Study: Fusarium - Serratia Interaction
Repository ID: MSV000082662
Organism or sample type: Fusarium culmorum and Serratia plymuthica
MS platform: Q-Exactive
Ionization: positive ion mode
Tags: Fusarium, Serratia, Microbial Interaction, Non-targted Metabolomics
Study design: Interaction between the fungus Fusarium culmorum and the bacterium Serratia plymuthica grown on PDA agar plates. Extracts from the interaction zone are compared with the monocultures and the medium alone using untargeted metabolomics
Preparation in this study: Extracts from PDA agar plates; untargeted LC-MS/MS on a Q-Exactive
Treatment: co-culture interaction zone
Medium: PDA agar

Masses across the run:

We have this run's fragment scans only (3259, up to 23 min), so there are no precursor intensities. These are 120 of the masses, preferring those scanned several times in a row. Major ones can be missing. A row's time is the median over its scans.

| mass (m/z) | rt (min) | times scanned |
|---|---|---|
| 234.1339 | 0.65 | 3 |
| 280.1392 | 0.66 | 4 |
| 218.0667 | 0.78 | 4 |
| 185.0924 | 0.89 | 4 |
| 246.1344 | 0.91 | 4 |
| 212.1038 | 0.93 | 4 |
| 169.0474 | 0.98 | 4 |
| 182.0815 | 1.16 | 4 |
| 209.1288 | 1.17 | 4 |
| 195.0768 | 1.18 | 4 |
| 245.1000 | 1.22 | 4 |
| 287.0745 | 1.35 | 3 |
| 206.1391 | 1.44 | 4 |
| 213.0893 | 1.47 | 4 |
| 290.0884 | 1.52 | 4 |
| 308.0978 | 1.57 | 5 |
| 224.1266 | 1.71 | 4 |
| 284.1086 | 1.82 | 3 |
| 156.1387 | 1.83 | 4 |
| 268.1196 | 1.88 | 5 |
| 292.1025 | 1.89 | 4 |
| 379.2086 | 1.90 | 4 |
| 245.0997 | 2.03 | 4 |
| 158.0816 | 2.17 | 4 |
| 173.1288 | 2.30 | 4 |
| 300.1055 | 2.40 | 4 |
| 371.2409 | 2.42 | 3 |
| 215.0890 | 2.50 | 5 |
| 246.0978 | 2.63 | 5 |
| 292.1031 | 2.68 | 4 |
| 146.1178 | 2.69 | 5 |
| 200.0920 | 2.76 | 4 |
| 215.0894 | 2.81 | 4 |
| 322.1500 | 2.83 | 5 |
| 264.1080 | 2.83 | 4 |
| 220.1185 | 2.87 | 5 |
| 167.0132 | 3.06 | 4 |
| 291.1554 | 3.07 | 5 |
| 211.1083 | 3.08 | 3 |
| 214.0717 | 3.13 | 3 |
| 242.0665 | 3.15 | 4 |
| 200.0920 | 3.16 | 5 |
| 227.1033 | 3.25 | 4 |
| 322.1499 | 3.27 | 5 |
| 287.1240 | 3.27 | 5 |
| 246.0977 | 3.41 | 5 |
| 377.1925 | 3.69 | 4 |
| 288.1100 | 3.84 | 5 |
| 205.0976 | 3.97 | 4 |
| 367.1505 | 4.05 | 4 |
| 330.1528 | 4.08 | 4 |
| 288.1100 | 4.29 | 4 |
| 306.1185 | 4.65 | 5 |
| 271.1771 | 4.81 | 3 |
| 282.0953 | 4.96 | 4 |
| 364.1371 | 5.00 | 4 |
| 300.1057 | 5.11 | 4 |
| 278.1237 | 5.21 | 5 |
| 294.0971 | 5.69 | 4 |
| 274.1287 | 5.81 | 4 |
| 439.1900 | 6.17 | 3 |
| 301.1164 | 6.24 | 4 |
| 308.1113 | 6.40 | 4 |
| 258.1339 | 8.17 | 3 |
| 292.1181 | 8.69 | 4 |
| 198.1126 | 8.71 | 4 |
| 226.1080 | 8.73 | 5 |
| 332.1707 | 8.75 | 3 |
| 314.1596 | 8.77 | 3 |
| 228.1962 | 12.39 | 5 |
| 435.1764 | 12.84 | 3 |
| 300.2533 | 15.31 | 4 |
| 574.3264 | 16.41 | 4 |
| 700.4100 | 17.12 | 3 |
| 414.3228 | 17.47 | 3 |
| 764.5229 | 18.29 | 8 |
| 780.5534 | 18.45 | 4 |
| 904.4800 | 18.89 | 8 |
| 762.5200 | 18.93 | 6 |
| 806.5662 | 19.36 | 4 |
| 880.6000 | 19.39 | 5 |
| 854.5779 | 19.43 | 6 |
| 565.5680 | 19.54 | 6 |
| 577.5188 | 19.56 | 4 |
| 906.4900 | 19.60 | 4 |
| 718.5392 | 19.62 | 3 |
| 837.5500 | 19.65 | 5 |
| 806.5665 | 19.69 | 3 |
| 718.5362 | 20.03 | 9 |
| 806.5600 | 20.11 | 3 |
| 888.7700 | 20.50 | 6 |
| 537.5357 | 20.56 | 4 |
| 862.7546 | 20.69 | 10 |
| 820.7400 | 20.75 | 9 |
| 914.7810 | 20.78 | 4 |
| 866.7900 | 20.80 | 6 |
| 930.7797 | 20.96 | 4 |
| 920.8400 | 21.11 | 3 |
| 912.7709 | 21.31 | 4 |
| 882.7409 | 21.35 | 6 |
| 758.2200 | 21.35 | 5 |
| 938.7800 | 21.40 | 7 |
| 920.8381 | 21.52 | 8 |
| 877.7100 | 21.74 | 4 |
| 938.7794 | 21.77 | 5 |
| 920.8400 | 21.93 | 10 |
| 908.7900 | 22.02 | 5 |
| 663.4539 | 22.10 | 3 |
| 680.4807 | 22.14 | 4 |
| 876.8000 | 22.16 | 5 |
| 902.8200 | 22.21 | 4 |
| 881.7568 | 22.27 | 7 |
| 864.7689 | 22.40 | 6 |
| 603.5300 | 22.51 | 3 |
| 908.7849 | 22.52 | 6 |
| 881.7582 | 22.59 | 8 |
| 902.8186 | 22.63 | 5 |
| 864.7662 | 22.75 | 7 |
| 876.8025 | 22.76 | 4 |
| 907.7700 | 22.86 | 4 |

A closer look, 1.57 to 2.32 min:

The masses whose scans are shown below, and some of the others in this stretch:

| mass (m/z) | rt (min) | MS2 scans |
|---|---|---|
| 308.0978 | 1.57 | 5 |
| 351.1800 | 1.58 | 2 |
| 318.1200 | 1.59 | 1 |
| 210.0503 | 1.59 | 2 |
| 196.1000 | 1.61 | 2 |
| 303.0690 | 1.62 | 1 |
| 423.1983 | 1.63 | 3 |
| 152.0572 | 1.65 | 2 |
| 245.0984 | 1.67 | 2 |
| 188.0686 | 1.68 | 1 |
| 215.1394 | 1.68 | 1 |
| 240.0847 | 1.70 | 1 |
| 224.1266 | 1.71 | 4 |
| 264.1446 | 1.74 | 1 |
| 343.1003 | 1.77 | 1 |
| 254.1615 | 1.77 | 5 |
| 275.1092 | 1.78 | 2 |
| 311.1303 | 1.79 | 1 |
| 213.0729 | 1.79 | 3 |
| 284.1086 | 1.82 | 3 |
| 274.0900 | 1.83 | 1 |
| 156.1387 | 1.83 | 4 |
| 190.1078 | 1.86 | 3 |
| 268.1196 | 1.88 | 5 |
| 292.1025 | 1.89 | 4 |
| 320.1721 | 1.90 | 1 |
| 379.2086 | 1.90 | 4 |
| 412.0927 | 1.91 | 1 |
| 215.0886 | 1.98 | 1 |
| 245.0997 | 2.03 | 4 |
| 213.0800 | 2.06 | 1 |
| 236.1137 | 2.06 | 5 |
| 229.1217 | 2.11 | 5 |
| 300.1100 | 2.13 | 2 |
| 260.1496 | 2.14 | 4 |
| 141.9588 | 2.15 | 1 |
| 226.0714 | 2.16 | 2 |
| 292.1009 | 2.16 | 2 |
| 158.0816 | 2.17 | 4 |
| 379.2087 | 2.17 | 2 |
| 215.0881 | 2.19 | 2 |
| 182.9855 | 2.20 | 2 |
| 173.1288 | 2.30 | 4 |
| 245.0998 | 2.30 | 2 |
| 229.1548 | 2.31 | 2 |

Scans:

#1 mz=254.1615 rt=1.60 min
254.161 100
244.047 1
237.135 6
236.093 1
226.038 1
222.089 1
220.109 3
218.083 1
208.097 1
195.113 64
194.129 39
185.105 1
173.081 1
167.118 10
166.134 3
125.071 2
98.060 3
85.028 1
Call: Tentatively Verpacamide A, NC(N)=NCCCC1NC(=O)C2CCCN2C1=O or a related isomer (C11H19N5O2, [M+H]+). Confidence 0.60.
Annotated peaks: 254.161 C11H20N5O2+ (precursor); 237.135 C11H17N4O2+ (loss of NH3); 195.113 C10H15N2O2+ (loss of CH5N3); 194.129 C10H16N3O+ (loss of CH4N2O); 167.118 C9H15N2O+ (loss of C2H5N3O); 166.134 C9H16N3+ (loss of C2H4N2O2)

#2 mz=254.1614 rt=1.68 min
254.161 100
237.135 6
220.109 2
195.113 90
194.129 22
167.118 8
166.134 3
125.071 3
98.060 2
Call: Tentatively Verpacamide A, NC(N)=NCCCC1NC(=O)C2CCCN2C1=O or a related isomer (C11H19N5O2, [M+H]+). Confidence 0.60. Likely class: Carboxylic acids and derivatives.
Annotated peaks: 254.161 C11H20N5O2+ (precursor); 237.135 C11H17N4O2+ (loss of NH3); 195.113 C10H15N2O2+ (loss of CH5N3); 194.129 C10H16N3O+ (loss of CH4N2O); 167.118 C9H15N2O+ (loss of C2H5N3O)

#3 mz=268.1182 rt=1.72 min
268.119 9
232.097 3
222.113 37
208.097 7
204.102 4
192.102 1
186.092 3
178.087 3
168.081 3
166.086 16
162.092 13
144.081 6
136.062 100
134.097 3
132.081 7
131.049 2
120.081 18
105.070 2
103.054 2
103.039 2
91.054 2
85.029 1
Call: Ion C13H18NO5+, likely [M+H]+ of C13H17NO5; structure open.

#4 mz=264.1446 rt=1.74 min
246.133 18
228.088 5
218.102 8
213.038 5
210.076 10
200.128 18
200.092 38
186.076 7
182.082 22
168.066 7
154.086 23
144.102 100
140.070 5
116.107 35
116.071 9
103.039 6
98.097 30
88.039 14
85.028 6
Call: Ion C11H22NO6+, likely [M+H]+ of C11H21NO6; structure open. Confidence 0.87.
Annotated peaks: 246.133 C11H20NO5+ (loss of H2O); 218.102 C9H16NO5+ (loss of C2H6O); 200.128 C10H18NO3+ (loss of CH2O2 + H2O); 200.092 C9H14NO4+; 186.076 C8H12NO4+; 182.082 C9H12NO3+; 168.066 C8H10NO3+; 154.086 C8H12NO2+; 144.102 C7H14NO2+; 140.070 C7H10NO2+; 116.107 C6H14NO+; 116.071 C5H10NO2+; 103.039 C4H7O3+; 98.097 C6H12N+; 88.039 C3H6NO2+; 85.028 C4H5O2+

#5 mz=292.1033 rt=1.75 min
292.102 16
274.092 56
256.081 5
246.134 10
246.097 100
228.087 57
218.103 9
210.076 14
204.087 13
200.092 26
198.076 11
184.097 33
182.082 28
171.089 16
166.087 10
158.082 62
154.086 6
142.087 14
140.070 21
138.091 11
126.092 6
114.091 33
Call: Composition C11H18NO8+; not identified further. Confidence 1.00.
Annotated peaks: 292.102 C11H18NO8+ (precursor); 274.092 C11H16NO7+ (loss of H2O); 256.081 C11H14NO6+ (loss of 2 H2O); 246.097 C10H16NO6+ (loss of CH2O2); 228.087 C10H14NO5+ (loss of CH2O2 + H2O); 218.103 C9H16NO5+ (loss of C2H2O3); 210.076 C10H12NO4+; 204.087 C8H14NO5+ (loss of C3H4O3); 200.092 C9H14NO4+ (loss of C2H4O4); 198.076 C9H12NO4+ (loss of C2H6O4); 184.097 C9H14NO3+; 182.082 C9H12NO3+; 166.087 C9H12NO2+; 158.082 C7H12NO3+; 154.086 C8H12NO2+; 142.087 C7H12NO2+; 140.070 C7H10NO2+; 138.091 C8H12NO+; 126.092 C7H12NO+; 114.091 C6H12NO+

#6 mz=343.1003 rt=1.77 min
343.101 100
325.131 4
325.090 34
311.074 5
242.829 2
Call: Tentative composition C13H20NaO9+. A better scan would help confirm this. Confidence 0.82.
Annotated peaks: 343.101 C13H20NaO9+ (precursor); 325.090 C13H18NaO8+ (loss of H2O); 311.074 C12H16NaO8+ (loss of CH4O)

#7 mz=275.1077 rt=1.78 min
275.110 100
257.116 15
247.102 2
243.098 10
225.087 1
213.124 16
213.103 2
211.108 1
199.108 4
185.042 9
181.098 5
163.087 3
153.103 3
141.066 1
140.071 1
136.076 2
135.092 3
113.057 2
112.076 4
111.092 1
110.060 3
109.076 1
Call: By mass alone: 135.092 C8H11N2+, 111.092 C6H11N2+, 109.076 C6H9N2+. No formula scored well. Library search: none.

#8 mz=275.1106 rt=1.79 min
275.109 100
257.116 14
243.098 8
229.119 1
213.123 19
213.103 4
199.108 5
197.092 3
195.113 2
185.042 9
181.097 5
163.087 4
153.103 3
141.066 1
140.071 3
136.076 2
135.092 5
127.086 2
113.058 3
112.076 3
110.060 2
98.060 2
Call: Composition C10H20NaO7+; not identified further. A better scan would help confirm this.

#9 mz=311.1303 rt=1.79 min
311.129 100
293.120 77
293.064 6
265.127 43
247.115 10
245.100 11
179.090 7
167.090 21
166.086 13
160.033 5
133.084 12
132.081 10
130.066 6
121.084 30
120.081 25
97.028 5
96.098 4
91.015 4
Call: Losses from the precursor: H2O to 293.120, CH2O2 + H2O to 247.115. By mass alone: 132.081 C9H10N+, 130.066 C9H8N+, 120.081 C8H10N+. No formula scored well. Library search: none.

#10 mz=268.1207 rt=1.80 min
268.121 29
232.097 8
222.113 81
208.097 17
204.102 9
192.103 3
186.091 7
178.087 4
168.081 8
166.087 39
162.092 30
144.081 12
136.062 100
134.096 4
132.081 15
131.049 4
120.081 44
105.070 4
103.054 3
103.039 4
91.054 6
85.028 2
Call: Ion C13H18NO5+, likely [M+H]+ of C13H17NO5; structure open. Confidence 0.72.
Annotated peaks: 268.121 C13H18NO5+ (precursor); 232.097 C13H14NO3+ (loss of 2 H2O); 222.113 C12H16NO3+ (loss of CH2O2); 208.097 C11H14NO3+ (loss of C2H4O2); 204.102 C12H14NO2+ (loss of CH2O2 + H2O); 186.091 C12H12NO+; 168.081 C12H10N+; 166.087 C9H12NO2+; 162.092 C10H12NO+; 144.081 C10H10N+; 134.096 C9H12N+; 132.081 C9H10N+; 120.081 C8H10N+; 91.054 C7H7+

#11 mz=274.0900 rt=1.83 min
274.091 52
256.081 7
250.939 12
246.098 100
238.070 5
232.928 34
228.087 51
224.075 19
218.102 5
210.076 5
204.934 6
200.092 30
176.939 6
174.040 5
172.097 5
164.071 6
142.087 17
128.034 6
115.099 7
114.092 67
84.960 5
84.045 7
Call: Tentative composition C11H16NO7+. Confidence 0.73.
Annotated peaks: 274.091 C11H16NO7+ (precursor); 256.081 C11H14NO6+ (loss of H2O); 246.098 C10H16NO6+ (loss of CO); 228.087 C10H14NO5+ (loss of CH2O2); 218.102 C9H16NO5+ (loss of C2O2); 210.076 C10H12NO4+ (loss of CH2O2 + H2O); 200.092 C9H14NO4+ (loss of C2H2O3); 174.040 C6H8NO5+; 172.097 C8H14NO3+; 164.071 C9H10NO2+; 142.087 C7H12NO2+; 128.034 C5H6NO3+; 114.092 C6H12NO+; 84.045 C4H6NO+

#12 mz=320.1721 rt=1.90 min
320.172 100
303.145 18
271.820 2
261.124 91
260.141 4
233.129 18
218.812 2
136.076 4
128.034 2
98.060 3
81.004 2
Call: Tentatively N=C(N)NCCCC1NC(=O)C(Cc2ccc(O)cc2)NC1=O or a related isomer (C15H21N5O3, [M+H]+). Confidence 0.63.
Annotated peaks: 320.172 C15H22N5O3+ (precursor); 303.145 C15H19N4O3+ (loss of NH3); 261.124 C14H17N2O3+ (loss of CH5N3); 233.129 C13H17N2O2+ (loss of C2H5N3O); 136.076 C8H10NO+

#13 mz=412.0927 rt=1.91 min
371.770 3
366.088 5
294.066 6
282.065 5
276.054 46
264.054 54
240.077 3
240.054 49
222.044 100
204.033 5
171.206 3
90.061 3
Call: Tentative formulas, best first: C20H20ClNNaO5+ 0.13. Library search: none.

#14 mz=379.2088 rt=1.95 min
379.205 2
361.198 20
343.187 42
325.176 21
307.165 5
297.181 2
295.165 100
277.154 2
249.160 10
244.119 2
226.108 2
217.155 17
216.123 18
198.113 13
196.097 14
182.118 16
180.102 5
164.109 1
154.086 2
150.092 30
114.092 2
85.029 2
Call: Ion C16H31N2O8+, likely [M+H]+ of C16H30N2O8; structure open. Confidence 0.99.
Ranked candidates for C16H30N2O8 [M+H]+: CC(C)C(NC(=O)C(NCC(=O)C(O)C(O)C(O)CO)C(C)C)C(=O)O (in silico) 0.15; CC(C)C(NC(=O)C(NCC1(O)OCC(O)C(O)C1O)C(C)C)C(=O)O (in silico) 0.04; none of these 0.81
Annotated peaks: 379.205 C16H31N2O8+ (precursor); 361.198 C16H29N2O7+ (loss of H2O); 343.187 C16H27N2O6+ (loss of 2 H2O); 325.176 C16H25N2O5+ (loss of 3 H2O); 307.165 C16H23N2O4+; 295.165 C15H23N2O4+; 249.160 C14H21N2O2+; 217.155 C10H21N2O3+; 216.123 C10H18NO4+; 198.113 C10H16NO3+; 196.097 C10H14NO3+; 182.118 C10H16NO2+; 180.102 C10H14NO2+; 150.092 C9H12NO+

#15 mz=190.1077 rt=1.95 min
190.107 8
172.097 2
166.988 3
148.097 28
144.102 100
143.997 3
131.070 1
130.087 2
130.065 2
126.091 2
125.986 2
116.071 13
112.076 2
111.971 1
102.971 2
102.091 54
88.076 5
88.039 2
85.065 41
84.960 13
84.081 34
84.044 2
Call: Composition C8H16NO4+; not identified further. Confidence 1.00.
Annotated peaks: 190.107 C8H16NO4+ (precursor); 148.097 C6H14NO3+ (loss of C2H2O); 144.102 C7H14NO2+ (loss of CH2O2); 116.071 C5H10NO2+ (loss of C3H6O2); 102.091 C5H12NO+ (loss of C3H4O3); 88.076 C4H10NO+; 85.065 C5H9O+; 84.081 C5H10N+

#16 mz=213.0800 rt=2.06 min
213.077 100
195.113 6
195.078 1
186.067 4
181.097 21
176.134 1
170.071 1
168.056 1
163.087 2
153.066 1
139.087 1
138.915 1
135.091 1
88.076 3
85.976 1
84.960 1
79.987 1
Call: By mass alone: 135.091 C8H11N2+. No formula scored well. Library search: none.

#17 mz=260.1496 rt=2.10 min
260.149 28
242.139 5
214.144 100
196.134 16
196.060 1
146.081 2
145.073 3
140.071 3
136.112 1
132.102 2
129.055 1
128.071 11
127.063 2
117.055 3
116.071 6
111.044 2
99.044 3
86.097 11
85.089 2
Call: Ion C12H22NO5+, likely [M+H]+ of C12H21NO5; structure open. Confidence 0.98. Likely class: Carboxylic acids and derivatives.
Annotated peaks: 260.149 C12H22NO5+ (precursor); 242.139 C12H20NO4+ (loss of H2O); 214.144 C11H20NO3+ (loss of CH2O2); 196.134 C11H18NO2+ (loss of CH2O2 + H2O); 128.071 C6H10NO2+; 116.071 C5H10NO2+; 86.097 C5H12N+

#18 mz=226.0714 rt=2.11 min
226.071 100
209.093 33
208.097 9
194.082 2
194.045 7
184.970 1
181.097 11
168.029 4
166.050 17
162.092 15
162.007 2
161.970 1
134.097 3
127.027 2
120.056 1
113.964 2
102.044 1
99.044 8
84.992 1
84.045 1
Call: Losses from the precursor: CH4O to 194.045, C2H4O2 to 166.050. No formula scored well. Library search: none.

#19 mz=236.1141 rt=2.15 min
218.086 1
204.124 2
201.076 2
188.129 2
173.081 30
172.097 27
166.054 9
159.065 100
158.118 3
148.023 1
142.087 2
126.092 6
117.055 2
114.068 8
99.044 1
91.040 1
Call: Tentative composition C9H18NO6+. A better scan would help confirm this. Confidence 0.79.
Annotated peaks: 173.081 C8H13O4+ (loss of CH5NO2); 172.097 C8H14NO3+ (loss of CH2O2 + H2O); 159.065 C7H11O4+ (loss of C2H7NO2)

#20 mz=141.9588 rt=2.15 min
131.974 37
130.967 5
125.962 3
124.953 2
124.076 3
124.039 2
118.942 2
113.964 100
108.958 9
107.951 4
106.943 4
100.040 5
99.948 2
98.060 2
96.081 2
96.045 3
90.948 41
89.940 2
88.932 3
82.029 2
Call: Likely inorganic or metal-containing ion. Confidence 0.80.

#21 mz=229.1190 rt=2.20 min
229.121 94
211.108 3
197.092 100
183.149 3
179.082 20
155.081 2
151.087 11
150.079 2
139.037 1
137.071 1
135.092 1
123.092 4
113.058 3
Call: Losses from the precursor: CH4O to 197.092. Tentative formulas, best first: C10H17N2O4+ 0.86. Top candidate: [M+H]+ of C10H16N2O4. Assuming C10H17N2O4+: assigned product ions: 197.092 C9H13N2O3+, 179.082 C9H11N2O2+, 151.087 C8H11N2O+, 123.092 C7H11N2+. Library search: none.

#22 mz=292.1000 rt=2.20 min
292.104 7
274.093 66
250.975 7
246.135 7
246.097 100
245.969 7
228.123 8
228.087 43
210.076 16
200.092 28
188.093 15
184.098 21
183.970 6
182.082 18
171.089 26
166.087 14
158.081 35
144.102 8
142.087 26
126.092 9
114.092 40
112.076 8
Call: No formula scored well. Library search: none.

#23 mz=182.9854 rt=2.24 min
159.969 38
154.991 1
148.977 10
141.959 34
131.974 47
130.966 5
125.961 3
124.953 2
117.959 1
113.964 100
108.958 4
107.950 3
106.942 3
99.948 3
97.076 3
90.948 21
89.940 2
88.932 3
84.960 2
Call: Likely inorganic or metal-containing ion. Confidence 0.80.

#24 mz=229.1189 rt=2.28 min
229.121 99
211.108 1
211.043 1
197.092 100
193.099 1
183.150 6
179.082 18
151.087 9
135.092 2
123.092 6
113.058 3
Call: Losses from the precursor: CH4O to 197.092. Tentative formulas, best first: C10H17N2O4+ 0.86. Top candidate: [M+H]+ of C10H16N2O4. Assuming C10H17N2O4+: assigned product ions: 197.092 C9H13N2O3+, 179.082 C9H11N2O2+, 151.087 C8H11N2O+, 123.092 C7H11N2+. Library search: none.

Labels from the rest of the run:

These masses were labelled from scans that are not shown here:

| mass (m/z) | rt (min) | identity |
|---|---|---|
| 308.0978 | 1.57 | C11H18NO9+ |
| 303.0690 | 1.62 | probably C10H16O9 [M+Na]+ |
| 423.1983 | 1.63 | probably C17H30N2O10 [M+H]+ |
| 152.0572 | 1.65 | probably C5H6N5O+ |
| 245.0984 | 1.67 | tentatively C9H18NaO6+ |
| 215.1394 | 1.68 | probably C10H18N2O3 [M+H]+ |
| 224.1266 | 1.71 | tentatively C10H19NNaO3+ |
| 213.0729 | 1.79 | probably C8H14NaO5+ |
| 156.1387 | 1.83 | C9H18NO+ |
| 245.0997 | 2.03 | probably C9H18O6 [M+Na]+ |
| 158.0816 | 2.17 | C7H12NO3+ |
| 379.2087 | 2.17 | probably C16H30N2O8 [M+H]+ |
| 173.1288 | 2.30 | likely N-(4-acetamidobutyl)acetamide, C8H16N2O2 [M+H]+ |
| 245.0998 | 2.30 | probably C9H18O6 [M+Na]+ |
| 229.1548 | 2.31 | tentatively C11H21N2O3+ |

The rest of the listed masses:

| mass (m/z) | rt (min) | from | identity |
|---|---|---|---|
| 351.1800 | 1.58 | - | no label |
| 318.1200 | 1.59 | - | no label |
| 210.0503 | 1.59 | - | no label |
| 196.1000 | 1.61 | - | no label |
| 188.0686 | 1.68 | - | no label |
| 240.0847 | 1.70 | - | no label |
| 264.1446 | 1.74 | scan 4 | probably C11H21NO6 [M+H]+ |
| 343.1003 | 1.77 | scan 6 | tentatively C13H20NaO9+ |
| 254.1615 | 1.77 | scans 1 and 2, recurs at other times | tentatively Verpacamide A or an isomer, C11H19N5O2 [M+H]+ (perhaps background, or a peak's tail) |
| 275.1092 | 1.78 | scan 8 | probably C10H20NaO7+ |
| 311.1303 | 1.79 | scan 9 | no label |
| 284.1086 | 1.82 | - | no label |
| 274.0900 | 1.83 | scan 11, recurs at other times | tentatively C11H16NO7+ (perhaps background, or a peak's tail) |
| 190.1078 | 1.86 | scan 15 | C8H16NO4+ |
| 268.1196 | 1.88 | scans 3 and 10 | probably C13H17NO5 [M+H]+ |
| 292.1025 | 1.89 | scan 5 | C11H18NO8+ |
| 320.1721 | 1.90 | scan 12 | tentatively N=C(N)NCCCC1NC(=O)C(Cc2ccc(O)cc2)NC1=O or an isomer, C15H21N5O3 [M+H]+ |
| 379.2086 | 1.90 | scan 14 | probably C16H30N2O8 [M+H]+ |
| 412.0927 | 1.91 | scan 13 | no label |
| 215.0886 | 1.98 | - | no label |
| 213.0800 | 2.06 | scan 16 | no label |
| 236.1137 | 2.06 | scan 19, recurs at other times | tentatively C9H18NO6+ (perhaps background, or a peak's tail) |
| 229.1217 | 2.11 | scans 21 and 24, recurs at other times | no label (perhaps background, or a peak's tail) |
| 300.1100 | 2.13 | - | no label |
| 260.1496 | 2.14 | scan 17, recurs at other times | probably C12H21NO5 [M+H]+ (perhaps background, or a peak's tail) |
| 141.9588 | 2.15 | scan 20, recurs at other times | probably an inorganic or metal-containing ion (perhaps background, or a peak's tail) |
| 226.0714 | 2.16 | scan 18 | no label |
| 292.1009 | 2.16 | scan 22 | no label |
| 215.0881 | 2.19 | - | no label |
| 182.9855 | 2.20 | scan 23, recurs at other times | probably an inorganic or metal-containing ion (perhaps background, or a peak's tail) |